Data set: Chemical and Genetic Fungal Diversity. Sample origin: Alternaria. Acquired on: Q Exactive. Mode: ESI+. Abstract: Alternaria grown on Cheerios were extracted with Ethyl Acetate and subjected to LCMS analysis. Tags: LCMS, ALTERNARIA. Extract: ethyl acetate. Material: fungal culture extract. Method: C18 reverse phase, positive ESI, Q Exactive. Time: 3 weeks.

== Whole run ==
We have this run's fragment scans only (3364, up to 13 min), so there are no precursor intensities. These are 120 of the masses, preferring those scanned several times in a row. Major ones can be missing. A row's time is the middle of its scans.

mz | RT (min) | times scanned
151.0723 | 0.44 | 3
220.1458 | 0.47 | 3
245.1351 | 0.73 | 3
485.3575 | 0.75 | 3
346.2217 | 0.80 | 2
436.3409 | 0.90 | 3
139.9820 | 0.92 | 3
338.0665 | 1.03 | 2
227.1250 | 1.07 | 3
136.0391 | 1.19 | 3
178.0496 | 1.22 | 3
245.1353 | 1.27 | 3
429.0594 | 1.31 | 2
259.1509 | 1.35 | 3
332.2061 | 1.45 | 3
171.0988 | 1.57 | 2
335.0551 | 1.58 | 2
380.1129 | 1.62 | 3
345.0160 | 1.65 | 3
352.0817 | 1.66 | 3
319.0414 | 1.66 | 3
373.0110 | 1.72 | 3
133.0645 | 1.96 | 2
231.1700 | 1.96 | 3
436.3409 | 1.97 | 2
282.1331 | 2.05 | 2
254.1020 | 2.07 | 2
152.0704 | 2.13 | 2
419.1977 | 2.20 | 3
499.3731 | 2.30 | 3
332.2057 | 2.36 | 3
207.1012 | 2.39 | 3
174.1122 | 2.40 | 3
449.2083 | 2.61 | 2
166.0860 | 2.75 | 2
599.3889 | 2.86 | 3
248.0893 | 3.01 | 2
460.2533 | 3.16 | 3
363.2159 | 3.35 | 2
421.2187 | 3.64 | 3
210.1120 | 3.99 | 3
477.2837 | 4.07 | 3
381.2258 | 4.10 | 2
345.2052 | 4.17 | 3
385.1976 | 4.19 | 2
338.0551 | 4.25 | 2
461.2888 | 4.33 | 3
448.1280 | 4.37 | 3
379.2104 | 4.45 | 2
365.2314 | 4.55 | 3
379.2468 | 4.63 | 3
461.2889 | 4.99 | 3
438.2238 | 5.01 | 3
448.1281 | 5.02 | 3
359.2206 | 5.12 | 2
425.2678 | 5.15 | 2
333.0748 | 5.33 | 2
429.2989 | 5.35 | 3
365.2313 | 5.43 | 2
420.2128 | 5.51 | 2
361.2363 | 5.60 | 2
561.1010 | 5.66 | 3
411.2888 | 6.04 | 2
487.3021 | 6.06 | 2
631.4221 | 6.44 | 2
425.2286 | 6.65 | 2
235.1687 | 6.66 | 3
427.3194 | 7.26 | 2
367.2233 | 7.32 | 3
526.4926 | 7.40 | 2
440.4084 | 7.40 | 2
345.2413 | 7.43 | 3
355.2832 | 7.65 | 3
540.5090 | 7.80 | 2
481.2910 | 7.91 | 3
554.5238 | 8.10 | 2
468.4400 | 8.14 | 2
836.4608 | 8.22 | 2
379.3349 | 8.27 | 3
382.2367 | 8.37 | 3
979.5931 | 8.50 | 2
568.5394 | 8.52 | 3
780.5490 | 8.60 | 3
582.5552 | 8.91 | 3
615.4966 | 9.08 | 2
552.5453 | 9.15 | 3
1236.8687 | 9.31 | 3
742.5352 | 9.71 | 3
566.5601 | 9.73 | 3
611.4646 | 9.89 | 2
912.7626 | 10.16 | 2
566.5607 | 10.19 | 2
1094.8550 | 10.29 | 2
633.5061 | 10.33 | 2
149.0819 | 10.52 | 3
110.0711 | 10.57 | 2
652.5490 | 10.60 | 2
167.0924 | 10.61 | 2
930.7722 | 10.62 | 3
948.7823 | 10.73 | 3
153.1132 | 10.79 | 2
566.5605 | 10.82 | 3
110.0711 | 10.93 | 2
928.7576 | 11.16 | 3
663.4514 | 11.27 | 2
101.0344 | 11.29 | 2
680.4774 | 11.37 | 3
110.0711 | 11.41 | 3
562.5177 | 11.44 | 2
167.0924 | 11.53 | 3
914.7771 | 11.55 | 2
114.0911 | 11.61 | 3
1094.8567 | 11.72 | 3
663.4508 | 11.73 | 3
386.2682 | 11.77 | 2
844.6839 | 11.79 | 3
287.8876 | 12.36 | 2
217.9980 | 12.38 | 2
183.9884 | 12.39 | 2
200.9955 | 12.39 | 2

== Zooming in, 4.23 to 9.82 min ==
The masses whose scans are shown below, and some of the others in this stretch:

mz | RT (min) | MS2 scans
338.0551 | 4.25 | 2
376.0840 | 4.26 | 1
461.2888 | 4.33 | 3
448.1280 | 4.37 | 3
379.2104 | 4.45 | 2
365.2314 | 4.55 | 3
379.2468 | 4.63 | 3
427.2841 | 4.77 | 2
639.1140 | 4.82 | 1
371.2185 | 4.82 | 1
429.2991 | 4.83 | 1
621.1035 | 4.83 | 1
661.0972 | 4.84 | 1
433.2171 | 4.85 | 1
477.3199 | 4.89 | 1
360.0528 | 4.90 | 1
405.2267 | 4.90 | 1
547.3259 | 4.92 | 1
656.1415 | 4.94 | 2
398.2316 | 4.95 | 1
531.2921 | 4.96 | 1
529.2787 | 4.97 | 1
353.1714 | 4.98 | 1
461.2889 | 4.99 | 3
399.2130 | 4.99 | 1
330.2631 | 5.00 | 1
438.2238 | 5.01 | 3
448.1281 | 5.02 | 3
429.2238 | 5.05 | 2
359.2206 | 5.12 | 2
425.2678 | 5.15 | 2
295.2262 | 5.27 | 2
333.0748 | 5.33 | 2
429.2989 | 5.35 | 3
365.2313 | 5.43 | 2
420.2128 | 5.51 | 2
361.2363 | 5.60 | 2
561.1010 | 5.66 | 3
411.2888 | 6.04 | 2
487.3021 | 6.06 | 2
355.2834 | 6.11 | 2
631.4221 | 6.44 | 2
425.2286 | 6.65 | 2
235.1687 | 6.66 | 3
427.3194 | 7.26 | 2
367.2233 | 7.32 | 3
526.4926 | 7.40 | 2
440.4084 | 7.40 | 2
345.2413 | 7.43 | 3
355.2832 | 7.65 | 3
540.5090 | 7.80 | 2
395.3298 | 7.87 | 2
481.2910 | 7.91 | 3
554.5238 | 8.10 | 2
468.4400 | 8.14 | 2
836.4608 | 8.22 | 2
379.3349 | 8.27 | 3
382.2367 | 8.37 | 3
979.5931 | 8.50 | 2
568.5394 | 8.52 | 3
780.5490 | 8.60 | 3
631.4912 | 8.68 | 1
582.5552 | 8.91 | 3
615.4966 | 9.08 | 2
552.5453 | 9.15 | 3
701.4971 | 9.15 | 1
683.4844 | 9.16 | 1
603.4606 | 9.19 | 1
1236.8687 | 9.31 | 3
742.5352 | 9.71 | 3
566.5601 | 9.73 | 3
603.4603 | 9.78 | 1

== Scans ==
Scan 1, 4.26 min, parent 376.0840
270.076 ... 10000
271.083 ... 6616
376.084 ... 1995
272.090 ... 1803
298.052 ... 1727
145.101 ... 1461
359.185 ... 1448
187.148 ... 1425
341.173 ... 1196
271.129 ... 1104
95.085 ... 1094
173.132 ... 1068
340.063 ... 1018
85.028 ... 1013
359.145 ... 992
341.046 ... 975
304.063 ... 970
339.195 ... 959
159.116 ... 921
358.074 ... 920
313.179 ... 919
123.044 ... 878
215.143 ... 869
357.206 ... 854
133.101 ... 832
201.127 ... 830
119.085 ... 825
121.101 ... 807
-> Ion formula probably C18H18NO6S+. Confidence 0.56.
Fragment ions: 85.028 C4H5O2+ | 95.085 C7H11+ | 119.085 C9H11+ | 123.044 C7H7O2+ | 133.101 C10H13+ | 145.101 C11H13+ | 159.116 C12H15+ | 270.076 C15H12NO4+ | 271.083 C15H13NO4+• | 272.090 C15H14NO4+ | 298.052 C16H12NO3S+ (C2H6O3 lost) | 304.063 C15H14NO4S+ (C3H4O2 lost) | 340.063 C18H14NO4S+ (2 H2O lost) | 341.046 C18H13O5S+ (H2O + NH3 lost) | 358.074 C18H16NO5S+ (H2O lost) | 376.084 precursor

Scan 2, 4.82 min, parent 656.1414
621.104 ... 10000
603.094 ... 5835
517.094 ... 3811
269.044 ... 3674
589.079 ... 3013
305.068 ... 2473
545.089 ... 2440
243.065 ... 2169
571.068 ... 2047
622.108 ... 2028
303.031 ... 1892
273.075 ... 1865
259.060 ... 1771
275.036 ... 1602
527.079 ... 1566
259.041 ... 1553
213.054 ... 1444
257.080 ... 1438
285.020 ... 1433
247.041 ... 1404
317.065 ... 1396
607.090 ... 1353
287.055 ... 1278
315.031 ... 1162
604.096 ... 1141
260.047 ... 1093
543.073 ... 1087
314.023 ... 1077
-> Ion formula probably C31H30NO13S+. Confidence 0.80.
Fragment ions: 213.054 C13H9O3+ | 243.065 C14H11O4+ | 247.041 C13H11O3S+ | 257.080 C15H13O4+ | 259.060 C14H11O5+ | 269.044 C15H9O5+ | 273.075 C15H13O5+ | 287.055 C15H11O6+ | 303.031 C15H11O5S+ | 305.068 C12H17O7S+ | 315.031 C16H11O5S+ | 317.065 C16H13O7+ | 517.094 C28H21O8S+ | 543.073 C29H19O9S+ | 545.089 C29H21O9S+ | 571.068 C30H19O10S+ | 589.079 C30H21O11S+ | 603.094 C31H23O11S+ (2 H2O + NH3 lost) | 607.090 C30H23O12S+ | 621.104 C31H25O12S+ (H2O + NH3 lost)

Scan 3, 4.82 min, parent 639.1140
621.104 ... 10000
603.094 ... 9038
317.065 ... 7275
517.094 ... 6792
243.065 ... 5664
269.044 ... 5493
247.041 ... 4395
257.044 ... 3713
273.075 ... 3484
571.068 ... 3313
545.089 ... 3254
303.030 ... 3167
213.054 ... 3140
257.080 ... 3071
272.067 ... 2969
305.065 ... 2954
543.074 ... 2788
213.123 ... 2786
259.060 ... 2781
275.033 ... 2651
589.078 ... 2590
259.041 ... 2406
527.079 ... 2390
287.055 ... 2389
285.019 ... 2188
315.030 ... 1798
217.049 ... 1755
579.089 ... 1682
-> Losses from the precursor: H2O to 621.104, 2 H2O to 603.094. Tentative formulas, best first: C22H27N2O20+ 0.42.

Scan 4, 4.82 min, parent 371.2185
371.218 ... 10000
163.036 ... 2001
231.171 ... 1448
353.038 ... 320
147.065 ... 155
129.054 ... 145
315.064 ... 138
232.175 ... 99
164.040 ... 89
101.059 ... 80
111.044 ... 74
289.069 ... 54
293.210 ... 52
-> Likely formula C21H32O4 ([M+Na]+, ion C21H32NaO4+). Confidence 0.89.
Ranked candidates for C21H32O4 [M+Na]+: ACTG toxin B, CC(C)=CCC=C(C)C1CCC(C)(O)C1CC1=C(O)CCC(O)C1=O, p=0.04 | CC(C)=CCCC(C)C1(O)CCC2(C)OC3=C(CC21)C(=O)C(O)CC3, p=0.04 | Tricycloalternarene I, CC(C)=CCCC(C)(O)C1CCC2(C)OC3=C(CC12)C(=O)C(O)CC3, p=0.04 | not listed, p=0.88
Fragment ions: 129.054 C6H9O3+ | 147.065 C6H11O4+ | 163.036 C7H8NaO3+ | 231.171 C14H24NaO+ | 371.218 precursor

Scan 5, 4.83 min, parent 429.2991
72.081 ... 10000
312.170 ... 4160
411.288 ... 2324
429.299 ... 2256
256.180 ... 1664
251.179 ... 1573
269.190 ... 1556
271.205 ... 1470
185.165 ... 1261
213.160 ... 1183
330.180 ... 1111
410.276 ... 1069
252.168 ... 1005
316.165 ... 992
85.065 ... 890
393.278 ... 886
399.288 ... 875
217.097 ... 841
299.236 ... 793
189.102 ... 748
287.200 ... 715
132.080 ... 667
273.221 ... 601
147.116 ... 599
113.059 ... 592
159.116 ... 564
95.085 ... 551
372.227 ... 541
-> Ion formula C27H41O4+; adduct and structure open. A better scan would help confirm this.

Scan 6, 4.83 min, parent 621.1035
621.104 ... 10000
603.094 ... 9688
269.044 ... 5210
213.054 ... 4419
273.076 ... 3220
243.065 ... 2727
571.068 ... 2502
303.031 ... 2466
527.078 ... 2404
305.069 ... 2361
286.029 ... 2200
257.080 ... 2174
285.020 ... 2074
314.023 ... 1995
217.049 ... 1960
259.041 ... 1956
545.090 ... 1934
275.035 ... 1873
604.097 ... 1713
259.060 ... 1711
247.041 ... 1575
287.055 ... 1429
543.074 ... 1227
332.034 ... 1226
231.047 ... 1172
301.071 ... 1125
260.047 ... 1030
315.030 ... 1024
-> Losses from the precursor: H2O to 603.094. Tentative formulas, best first: C23H29N2O14S2+ 0.72. Top candidate: [M+H]+ of C23H28N2O14S2. Under C23H29N2O14S2+: fragment formulas: 603.094 C23H27N2O13S2+, 571.068 C22H23N2O12S2+, 545.090 C21H25N2O11S2+, 543.074 C21H23N2O11S2+, 527.078 C21H23N2O10S2+, 305.069 C12H17O7S+.

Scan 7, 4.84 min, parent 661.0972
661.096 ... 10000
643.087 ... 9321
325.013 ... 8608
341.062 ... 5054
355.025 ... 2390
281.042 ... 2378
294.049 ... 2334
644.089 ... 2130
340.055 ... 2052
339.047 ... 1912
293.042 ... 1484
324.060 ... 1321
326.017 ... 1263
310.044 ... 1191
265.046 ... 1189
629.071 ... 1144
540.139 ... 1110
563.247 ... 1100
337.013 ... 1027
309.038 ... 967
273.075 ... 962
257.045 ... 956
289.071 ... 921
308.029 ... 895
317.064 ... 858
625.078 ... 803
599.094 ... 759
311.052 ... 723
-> Ion formula probably C31H26NaO13S+. This ion alone may not settle the call. Confidence 0.76.
Fragment ions: 265.046 C14H10NaO4+ | 273.075 C15H13O5+ | 309.038 C17H9O6+ | 317.064 C16H13O7+ | 355.025 C16H12NaO6S+ | 540.139 C29H25NaO9+• | 629.071 C30H22NaO12S+ (CH4O lost) | 643.087 C31H24NaO12S+ (H2O lost) | 661.096 precursor

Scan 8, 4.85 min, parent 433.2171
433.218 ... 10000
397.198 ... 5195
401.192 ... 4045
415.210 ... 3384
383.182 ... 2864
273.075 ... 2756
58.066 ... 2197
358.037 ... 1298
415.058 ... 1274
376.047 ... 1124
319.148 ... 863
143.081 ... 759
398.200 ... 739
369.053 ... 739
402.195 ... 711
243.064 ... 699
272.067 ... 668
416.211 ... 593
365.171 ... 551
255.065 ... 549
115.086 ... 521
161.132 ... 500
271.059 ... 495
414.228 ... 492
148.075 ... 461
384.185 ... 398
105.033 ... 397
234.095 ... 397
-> Likely formula C22H34O7 ([M+Na]+, ion C22H34NaO7+). Confidence 0.73.
Fragment ions: 105.033 C7H5O+ | 161.132 C12H17+ | 401.192 C21H30NaO6+ (CH4O lost) | 415.210 C22H32NaO6+ (H2O lost) | 433.218 precursor

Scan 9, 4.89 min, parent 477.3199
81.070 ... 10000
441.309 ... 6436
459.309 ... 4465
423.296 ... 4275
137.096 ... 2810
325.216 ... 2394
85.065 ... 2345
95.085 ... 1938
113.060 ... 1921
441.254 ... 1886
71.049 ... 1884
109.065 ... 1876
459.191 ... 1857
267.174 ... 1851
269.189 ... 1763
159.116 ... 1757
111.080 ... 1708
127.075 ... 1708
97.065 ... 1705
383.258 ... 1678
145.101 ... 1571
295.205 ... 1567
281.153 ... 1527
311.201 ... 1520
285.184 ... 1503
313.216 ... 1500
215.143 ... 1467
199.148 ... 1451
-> Ion formula C28H45O6+; adduct and structure open. Confidence 0.97.
Fragment ions: 71.049 C4H7O+ | 81.070 C6H9+ | 85.065 C5H9O+ | 95.085 C7H11+ | 97.065 C6H9O+ | 109.065 C7H9O+ | 111.080 C7H11O+ | 113.060 C6H9O2+ | 127.075 C7H11O2+ | 137.096 C9H13O+ | 145.101 C11H13+ | 159.116 C12H15+ | 199.148 C15H19+ | 215.143 C15H19O+ | 269.189 C19H25O+ | 285.184 C19H25O2+ | 313.216 C21H29O2+ | 383.258 C25H35O3+ | 459.309 C28H43O5+ (H2O lost)

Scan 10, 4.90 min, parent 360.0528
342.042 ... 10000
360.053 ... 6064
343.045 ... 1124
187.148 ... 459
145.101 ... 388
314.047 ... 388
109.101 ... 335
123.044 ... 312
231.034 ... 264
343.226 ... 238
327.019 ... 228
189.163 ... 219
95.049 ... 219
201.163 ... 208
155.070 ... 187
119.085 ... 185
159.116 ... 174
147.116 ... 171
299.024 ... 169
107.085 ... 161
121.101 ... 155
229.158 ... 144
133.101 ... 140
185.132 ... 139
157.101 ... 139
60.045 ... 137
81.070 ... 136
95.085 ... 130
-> Likely formula C17H13NO6S ([M+H]+, ion C17H14NO6S+). Confidence 0.75.
Fragment ions: 342.042 C17H12NO5S+ (H2O lost) | 360.053 precursor

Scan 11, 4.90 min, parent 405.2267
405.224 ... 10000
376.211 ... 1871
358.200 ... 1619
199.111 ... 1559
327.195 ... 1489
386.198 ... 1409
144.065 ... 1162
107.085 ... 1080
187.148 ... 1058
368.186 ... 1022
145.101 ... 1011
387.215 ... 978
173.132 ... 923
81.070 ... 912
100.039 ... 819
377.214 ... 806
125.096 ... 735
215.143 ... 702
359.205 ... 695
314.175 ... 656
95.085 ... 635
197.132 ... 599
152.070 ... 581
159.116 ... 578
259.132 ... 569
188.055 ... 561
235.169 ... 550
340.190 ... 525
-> Likely formula C23H32O6 ([M+H]+, ion C23H33O6+). A better scan would help confirm this. Confidence 0.80.
Fragment ions: 81.070 C6H9+ | 95.085 C7H11+ | 107.085 C8H11+ | 125.096 C8H13O+ | 145.101 C11H13+ | 159.116 C12H15+ | 173.132 C13H17+ | 187.148 C14H19+ | 197.132 C15H17+ | 199.111 C14H15O+ | 215.143 C15H19O+ | 235.169 C15H23O2+ | 259.132 C16H19O3+ | 327.195 C21H27O3+ (C2H6O3 lost) | 387.215 C23H31O5+ (H2O lost) | 405.224 precursor

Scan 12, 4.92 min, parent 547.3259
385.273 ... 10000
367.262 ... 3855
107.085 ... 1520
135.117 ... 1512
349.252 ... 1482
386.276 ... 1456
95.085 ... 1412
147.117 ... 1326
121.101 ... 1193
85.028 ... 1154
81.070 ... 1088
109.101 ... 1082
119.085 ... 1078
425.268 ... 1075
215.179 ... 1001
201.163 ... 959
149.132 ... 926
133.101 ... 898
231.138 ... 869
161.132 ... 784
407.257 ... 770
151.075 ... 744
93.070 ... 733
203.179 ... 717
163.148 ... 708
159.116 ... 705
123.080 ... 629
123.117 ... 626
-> Likely formula C31H46O8 ([M+H]+, ion C31H47O8+). Confidence 0.85.
Fragment ions: 81.070 C6H9+ | 85.028 C4H5O2+ | 93.070 C7H9+ | 95.085 C7H11+ | 107.085 C8H11+ | 109.101 C8H13+ | 119.085 C9H11+ | 123.080 C8H11O+ | 123.117 C9H15+ | 133.101 C10H13+ | 135.117 C10H15+ | 147.117 C11H15+ | 149.132 C11H17+ | 151.075 C9H11O2+ | 159.116 C12H15+ | 161.132 C12H17+ | 163.148 C12H19+ | 201.163 C15H21+ | 203.179 C15H23+ | 215.179 C16H23+ | 231.138 C15H19O2+ | 349.252 C25H33O+ | 367.262 C25H35O2+ | 385.273 C25H37O3+ | 425.268 C27H37O4+

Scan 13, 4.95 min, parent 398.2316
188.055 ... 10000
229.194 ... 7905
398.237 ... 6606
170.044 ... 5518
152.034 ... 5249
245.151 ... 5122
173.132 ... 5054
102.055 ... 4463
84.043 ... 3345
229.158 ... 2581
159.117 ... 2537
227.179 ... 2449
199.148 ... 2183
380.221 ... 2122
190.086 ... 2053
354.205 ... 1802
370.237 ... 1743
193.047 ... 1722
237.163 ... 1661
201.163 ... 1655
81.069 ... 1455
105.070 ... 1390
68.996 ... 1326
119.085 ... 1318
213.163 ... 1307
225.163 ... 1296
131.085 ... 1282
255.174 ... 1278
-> Losses from the precursor: H2O to 380.221, CO to 370.237. Small ions: 173.132 C13H17+, 170.044 C7H8NO4+, 159.117 C12H15+, 131.085 C10H11+, 119.085 C9H11+, 105.070 C8H9+, 102.055 C4H8NO2+.

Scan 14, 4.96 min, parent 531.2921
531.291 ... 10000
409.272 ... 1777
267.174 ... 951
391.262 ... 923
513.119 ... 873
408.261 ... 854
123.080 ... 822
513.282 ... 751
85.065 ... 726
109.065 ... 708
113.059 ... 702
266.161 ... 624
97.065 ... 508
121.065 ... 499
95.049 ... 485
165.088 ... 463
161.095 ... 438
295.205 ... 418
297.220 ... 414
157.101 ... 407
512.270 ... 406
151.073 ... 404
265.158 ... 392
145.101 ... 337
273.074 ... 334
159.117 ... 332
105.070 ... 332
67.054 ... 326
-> Ion formula probably C30H43O8+. Confidence 0.63.
Fragment ions: 67.054 C5H7+ | 85.065 C5H9O+ | 95.049 C6H7O+ | 97.065 C6H9O+ | 105.070 C8H9+ | 109.065 C7H9O+ | 113.059 C6H9O2+ | 121.065 C8H9O+ | 123.080 C8H11O+ | 145.101 C11H13+ | 157.101 C12H13+ | 159.117 C12H15+ | 161.095 C11H13O+ | 265.158 C19H21O+ | 267.174 C19H23O+ | 273.074 C15H13O5+ | 295.205 C21H27O+ | 391.262 C27H35O2+ | 409.272 C27H37O3+ | 513.282 C30H41O7+ (H2O lost) | 531.291 precursor

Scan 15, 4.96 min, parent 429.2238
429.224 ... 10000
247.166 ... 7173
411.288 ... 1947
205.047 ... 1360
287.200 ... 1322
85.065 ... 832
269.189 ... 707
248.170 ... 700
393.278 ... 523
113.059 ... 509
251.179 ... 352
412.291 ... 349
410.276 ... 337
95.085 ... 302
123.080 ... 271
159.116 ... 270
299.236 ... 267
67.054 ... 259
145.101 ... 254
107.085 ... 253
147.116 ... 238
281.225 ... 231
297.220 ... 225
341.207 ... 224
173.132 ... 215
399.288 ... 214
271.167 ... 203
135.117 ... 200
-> Ion formula probably C23H34NaO6+. Confidence 0.71.
Fragment ions: 85.065 C5H9O+ | 95.085 C7H11+ | 113.059 C6H9O2+ | 205.047 C9H10NaO4+ | 247.166 C14H24NaO2+ | 251.179 C19H23+ | 269.189 C19H25O+ | 287.200 C19H27O2+ | 429.224 precursor

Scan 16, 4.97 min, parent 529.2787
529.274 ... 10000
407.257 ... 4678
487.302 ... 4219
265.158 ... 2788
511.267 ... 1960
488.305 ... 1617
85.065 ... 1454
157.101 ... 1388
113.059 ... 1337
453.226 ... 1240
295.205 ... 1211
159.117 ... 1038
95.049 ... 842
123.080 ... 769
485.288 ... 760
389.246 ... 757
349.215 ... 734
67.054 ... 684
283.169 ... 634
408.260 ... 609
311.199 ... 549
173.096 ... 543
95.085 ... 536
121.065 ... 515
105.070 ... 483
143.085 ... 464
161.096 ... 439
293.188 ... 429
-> Losses from the precursor: CO2 to 485.288, C6H12O6 to 349.215. Small ions: 159.117 C12H15+, 157.101 C12H13+, 143.085 C11H11+, 123.080 C8H11O+, 121.065 C8H9O+, 113.059 C6H9O2+, 105.070 C8H9+, 95.085 C7H11+, 95.049 C6H7O+, 85.065 C5H9O+, 67.054 C5H7+.

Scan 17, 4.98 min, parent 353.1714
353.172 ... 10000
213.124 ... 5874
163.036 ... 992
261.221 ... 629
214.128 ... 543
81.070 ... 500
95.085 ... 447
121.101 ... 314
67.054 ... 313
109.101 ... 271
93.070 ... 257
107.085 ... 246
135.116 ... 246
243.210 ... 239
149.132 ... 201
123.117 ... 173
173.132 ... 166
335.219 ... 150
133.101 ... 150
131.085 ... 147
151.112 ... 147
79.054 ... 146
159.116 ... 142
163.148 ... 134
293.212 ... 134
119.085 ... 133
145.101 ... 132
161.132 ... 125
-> Likely formula C20H26O4 ([M+Na]+, ion C20H26NaO4+). Confidence 0.95.
Fragment ions: 67.054 C5H7+ | 81.070 C6H9+ | 93.070 C7H9+ | 95.085 C7H11+ | 107.085 C8H11+ | 109.101 C8H13+ | 135.116 C10H15+ | 163.036 C7H8NaO3+ | 213.124 C13H18NaO+ | 353.172 precursor

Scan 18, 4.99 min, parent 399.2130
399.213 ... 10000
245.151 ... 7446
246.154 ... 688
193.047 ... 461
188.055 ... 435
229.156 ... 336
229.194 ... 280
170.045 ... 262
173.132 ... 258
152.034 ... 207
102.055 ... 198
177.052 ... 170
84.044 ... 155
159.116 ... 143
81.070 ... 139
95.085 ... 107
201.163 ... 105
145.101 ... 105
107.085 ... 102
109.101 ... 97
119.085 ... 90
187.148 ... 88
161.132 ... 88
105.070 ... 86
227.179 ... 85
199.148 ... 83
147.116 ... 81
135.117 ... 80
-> Likely formula C22H32O5 ([M+Na]+, ion C22H32NaO5+). Confidence 0.76.
Fragment ions: 193.047 C8H10NaO4+ | 229.156 C14H22NaO+ | 245.151 C14H22NaO2+ | 399.213 precursor

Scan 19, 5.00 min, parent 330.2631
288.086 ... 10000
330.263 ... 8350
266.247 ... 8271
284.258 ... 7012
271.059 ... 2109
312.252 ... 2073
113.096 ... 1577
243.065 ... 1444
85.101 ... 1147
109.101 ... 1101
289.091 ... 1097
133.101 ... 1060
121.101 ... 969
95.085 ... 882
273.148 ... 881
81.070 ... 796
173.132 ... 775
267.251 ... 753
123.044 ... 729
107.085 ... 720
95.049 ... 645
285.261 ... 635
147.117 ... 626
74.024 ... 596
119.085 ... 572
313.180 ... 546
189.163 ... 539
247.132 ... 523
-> Likely formula C18H35NO4 ([M+H]+, ion C18H36NO4+). Confidence 0.95.
Ranked candidates for C18H35NO4 [M+H]+: 2-aminooctadecanedioic acid, NC(CCCCCCCCCCCCCCCC(=O)O)C(=O)O, p=0.19 | not listed, p=0.81
Fragment ions: 74.024 C2H4NO2+ | 81.070 C6H9+ | 85.101 C6H13+ | 95.049 C6H7O+ | 95.085 C7H11+ | 107.085 C8H11+ | 109.101 C8H13+ | 113.096 C7H13O+ | 119.085 C9H11+ | 123.044 C7H7O2+ | 133.101 C10H13+ | 147.117 C11H15+ | 173.132 C13H17+ | 266.247 C17H32NO+ (CH2O2 + H2O lost) | 284.258 C17H34NO2+ (CH2O2 lost) | 312.252 C18H34NO3+ (H2O lost) | 330.263 precursor

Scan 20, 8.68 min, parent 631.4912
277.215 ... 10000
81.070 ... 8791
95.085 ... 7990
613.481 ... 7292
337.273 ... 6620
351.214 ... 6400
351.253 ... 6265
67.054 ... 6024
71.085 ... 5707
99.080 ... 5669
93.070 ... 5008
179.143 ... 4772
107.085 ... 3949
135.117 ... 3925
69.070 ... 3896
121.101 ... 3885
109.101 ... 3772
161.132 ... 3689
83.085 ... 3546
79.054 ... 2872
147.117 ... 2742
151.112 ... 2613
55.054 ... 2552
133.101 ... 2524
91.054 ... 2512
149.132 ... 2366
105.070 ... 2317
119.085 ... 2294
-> Ion formula C39H67O6+; adduct and structure open. Confidence 0.97.
Fragment ions: 55.054 C4H7+ | 67.054 C5H7+ | 69.070 C5H9+ | 71.085 C5H11+ | 79.054 C6H7+ | 81.070 C6H9+ | 83.085 C6H11+ | 91.054 C7H7+ | 93.070 C7H9+ | 95.085 C7H11+ | 99.080 C6H11O+ | 105.070 C8H9+ | 107.085 C8H11+ | 109.101 C8H13+ | 119.085 C9H11+ | 133.101 C10H13+ | 135.117 C10H15+ | 147.117 C11H15+ | 149.132 C11H17+ | 151.112 C10H15O+ | 161.132 C12H17+ | 179.143 C12H19O+ | 277.215 C18H29O2+ | 337.273 C21H37O3+ | 351.253 C21H35O4+ | 613.481 C39H65O5+ (H2O lost)

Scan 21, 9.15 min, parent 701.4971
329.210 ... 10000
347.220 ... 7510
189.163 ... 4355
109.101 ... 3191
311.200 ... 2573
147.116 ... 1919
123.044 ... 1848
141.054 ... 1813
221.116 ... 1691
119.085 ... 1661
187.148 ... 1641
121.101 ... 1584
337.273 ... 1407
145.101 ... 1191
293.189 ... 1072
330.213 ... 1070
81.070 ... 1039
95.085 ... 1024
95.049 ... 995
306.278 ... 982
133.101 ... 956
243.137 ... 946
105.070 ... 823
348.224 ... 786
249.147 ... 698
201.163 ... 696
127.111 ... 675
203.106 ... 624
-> Likely formula C42H68O8 ([M+H]+, ion C42H69O8+). Confidence 0.78.
Fragment ions: 81.070 C6H9+ | 95.049 C6H7O+ | 95.085 C7H11+ | 105.070 C8H9+ | 109.101 C8H13+ | 119.085 C9H11+ | 123.044 C7H7O2+ | 127.111 C8H15O+ | 133.101 C10H13+ | 141.054 C7H9O3+ | 145.101 C11H13+ | 147.116 C11H15+ | 187.148 C14H19+ | 189.163 C14H21+ | 201.163 C15H21+ | 203.106 C13H15O2+ | 221.116 C13H17O3+ | 243.137 C16H19O2+ | 249.147 C15H21O3+ | 293.189 C21H25O+ | 311.200 C21H27O2+ | 329.210 C21H29O3+ | 337.273 C21H37O3+ | 347.220 C21H31O4+

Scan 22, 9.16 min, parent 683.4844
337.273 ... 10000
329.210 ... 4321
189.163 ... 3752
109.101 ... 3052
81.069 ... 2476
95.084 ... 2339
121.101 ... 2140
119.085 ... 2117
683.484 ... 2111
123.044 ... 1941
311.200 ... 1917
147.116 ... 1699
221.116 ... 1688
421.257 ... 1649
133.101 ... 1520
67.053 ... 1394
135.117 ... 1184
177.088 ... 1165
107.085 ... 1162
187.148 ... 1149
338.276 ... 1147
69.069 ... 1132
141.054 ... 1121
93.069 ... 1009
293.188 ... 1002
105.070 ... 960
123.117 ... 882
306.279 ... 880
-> Comes out with scan 21, and together they fit one molecule, C42H68O8, as [M+H]+ there and [M+H-H2O]+ here. Going by this scan only: Ion formula C40H68NaO7+; adduct and structure open. This ion alone may not settle the call. Confidence 0.95.
Fragment ions: 67.053 C5H7+ | 69.069 C5H9+ | 81.069 C6H9+ | 105.070 C8H9+ | 107.085 C8H11+ | 109.101 C8H13+ | 119.085 C9H11+ | 123.044 C7H7O2+ | 123.117 C9H15+ | 133.101 C10H13+ | 135.117 C10H15+ | 141.054 C7H9O3+ | 147.116 C11H15+ | 177.088 C9H14NaO2+ | 187.148 C14H19+ | 189.163 C14H21+ | 221.116 C13H17O3+ | 293.188 C19H26NaO+ | 311.200 C21H27O2+ | 329.210 C21H29O3+ | 337.273 C21H37O3+ | 421.257 C24H37O6+ | 683.484 precursor

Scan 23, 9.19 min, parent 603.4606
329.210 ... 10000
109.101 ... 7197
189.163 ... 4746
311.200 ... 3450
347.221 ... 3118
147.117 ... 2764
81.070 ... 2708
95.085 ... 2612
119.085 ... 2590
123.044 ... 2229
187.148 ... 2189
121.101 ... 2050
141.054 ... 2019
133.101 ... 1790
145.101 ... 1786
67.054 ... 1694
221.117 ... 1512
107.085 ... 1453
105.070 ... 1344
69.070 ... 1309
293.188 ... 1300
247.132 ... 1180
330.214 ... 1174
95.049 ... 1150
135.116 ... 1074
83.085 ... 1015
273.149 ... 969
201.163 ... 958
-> Likely formula C37H62O6 ([M+H]+, ion C37H63O6+). Confidence 0.80.
Fragment ions: 67.054 C5H7+ | 69.070 C5H9+ | 81.070 C6H9+ | 83.085 C6H11+ | 95.049 C6H7O+ | 95.085 C7H11+ | 105.070 C8H9+ | 107.085 C8H11+ | 109.101 C8H13+ | 119.085 C9H11+ | 123.044 C7H7O2+ | 133.101 C10H13+ | 135.116 C10H15+ | 141.054 C7H9O3+ | 145.101 C11H13+ | 147.117 C11H15+ | 187.148 C14H19+ | 189.163 C14H21+ | 201.163 C15H21+ | 221.117 C13H17O3+ | 247.132 C15H19O3+ | 293.188 C21H25O+ | 311.200 C21H27O2+ | 329.210 C21H29O3+ | 347.221 C21H31O4+

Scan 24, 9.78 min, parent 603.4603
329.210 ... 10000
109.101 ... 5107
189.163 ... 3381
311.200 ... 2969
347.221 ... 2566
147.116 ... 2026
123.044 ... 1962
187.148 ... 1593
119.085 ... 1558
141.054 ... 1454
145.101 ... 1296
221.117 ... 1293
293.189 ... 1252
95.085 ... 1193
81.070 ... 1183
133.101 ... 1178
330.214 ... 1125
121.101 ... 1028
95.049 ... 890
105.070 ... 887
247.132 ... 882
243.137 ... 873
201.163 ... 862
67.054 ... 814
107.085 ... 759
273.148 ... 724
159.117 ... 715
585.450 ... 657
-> Likely formula C37H62O6 ([M+H]+, ion C37H63O6+). Confidence 0.80.
Fragment ions: 67.054 C5H7+ | 81.070 C6H9+ | 95.049 C6H7O+ | 95.085 C7H11+ | 105.070 C8H9+ | 107.085 C8H11+ | 109.101 C8H13+ | 119.085 C9H11+ | 123.044 C7H7O2+ | 133.101 C10H13+ | 141.054 C7H9O3+ | 145.101 C11H13+ | 147.116 C11H15+ | 159.117 C12H15+ | 187.148 C14H19+ | 189.163 C14H21+ | 201.163 C15H21+ | 221.117 C13H17O3+ | 243.137 C16H19O2+ | 247.132 C15H19O3+ | 273.148 C17H21O3+ | 293.189 C21H25O+ | 311.200 C21H27O2+ | 329.210 C21H29O3+ | 347.221 C21H31O4+ | 585.450 C37H61O5+ (H2O lost)

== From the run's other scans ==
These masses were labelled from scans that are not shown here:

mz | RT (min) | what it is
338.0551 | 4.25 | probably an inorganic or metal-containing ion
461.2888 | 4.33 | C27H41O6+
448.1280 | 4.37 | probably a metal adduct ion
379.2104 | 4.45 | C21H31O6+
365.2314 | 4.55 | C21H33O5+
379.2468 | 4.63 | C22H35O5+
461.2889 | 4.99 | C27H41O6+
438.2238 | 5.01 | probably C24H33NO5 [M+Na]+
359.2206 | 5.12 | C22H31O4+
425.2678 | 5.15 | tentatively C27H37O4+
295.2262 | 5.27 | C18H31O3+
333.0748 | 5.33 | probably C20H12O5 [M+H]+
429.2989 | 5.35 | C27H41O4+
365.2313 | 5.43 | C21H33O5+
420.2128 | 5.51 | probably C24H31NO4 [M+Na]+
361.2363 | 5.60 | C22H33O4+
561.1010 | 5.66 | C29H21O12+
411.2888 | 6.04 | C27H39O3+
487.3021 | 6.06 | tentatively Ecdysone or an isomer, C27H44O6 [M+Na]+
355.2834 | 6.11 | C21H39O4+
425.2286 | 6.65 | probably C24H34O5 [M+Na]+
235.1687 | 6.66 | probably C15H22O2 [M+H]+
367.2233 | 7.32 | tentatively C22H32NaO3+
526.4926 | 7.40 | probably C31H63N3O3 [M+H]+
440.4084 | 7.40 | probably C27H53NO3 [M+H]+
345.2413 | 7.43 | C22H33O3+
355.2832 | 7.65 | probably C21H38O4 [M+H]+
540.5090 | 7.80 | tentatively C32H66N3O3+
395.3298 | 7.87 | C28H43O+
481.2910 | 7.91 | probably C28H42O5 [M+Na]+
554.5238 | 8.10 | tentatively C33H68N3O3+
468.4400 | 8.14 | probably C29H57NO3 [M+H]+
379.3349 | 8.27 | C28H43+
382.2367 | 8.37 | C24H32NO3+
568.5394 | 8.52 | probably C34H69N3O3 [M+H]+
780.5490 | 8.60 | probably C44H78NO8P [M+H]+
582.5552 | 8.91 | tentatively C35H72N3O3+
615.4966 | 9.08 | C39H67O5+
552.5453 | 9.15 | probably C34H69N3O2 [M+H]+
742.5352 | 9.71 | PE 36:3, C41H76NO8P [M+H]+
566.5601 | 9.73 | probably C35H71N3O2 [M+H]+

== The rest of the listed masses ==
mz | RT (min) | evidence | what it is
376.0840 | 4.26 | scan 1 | tentatively C18H18NO6S+
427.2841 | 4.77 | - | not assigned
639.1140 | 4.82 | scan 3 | not assigned
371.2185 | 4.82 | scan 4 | probably C21H32O4 [M+Na]+
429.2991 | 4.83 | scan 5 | probably C27H41O4+
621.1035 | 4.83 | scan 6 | not assigned
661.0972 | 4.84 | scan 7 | tentatively C31H26NaO13S+
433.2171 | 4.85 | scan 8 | probably C22H34O7 [M+Na]+
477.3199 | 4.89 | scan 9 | C28H45O6+
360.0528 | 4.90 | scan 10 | probably C17H13NO6S [M+H]+
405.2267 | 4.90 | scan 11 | probably C23H32O6 [M+H]+
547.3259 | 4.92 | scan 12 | probably C31H46O8 [M+H]+
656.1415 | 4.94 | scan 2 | tentatively C31H30NO13S+
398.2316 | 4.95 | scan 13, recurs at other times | not assigned (perhaps background, or a peak's tail)
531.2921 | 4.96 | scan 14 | tentatively C30H43O8+
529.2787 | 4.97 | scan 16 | not assigned
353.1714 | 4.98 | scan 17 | probably C20H26O4 [M+Na]+
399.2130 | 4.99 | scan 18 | probably C22H32O5 [M+Na]+
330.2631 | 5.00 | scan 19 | probably C18H35NO4 [M+H]+
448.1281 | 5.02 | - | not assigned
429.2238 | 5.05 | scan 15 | tentatively C23H34NaO6+
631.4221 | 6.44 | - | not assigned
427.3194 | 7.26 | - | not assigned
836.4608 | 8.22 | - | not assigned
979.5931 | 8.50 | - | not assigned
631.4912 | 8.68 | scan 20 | C39H67O6+
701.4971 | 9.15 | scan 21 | probably C42H68O8 [M+H]+
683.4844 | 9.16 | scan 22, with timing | probably C40H68NaO7+, though it may just be [M+H-H2O]+ of the molecule that gives 701.4971 (C42H68O8)
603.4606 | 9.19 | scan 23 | probably C37H62O6 [M+H]+
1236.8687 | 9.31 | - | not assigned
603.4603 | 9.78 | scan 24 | probably C37H62O6 [M+H]+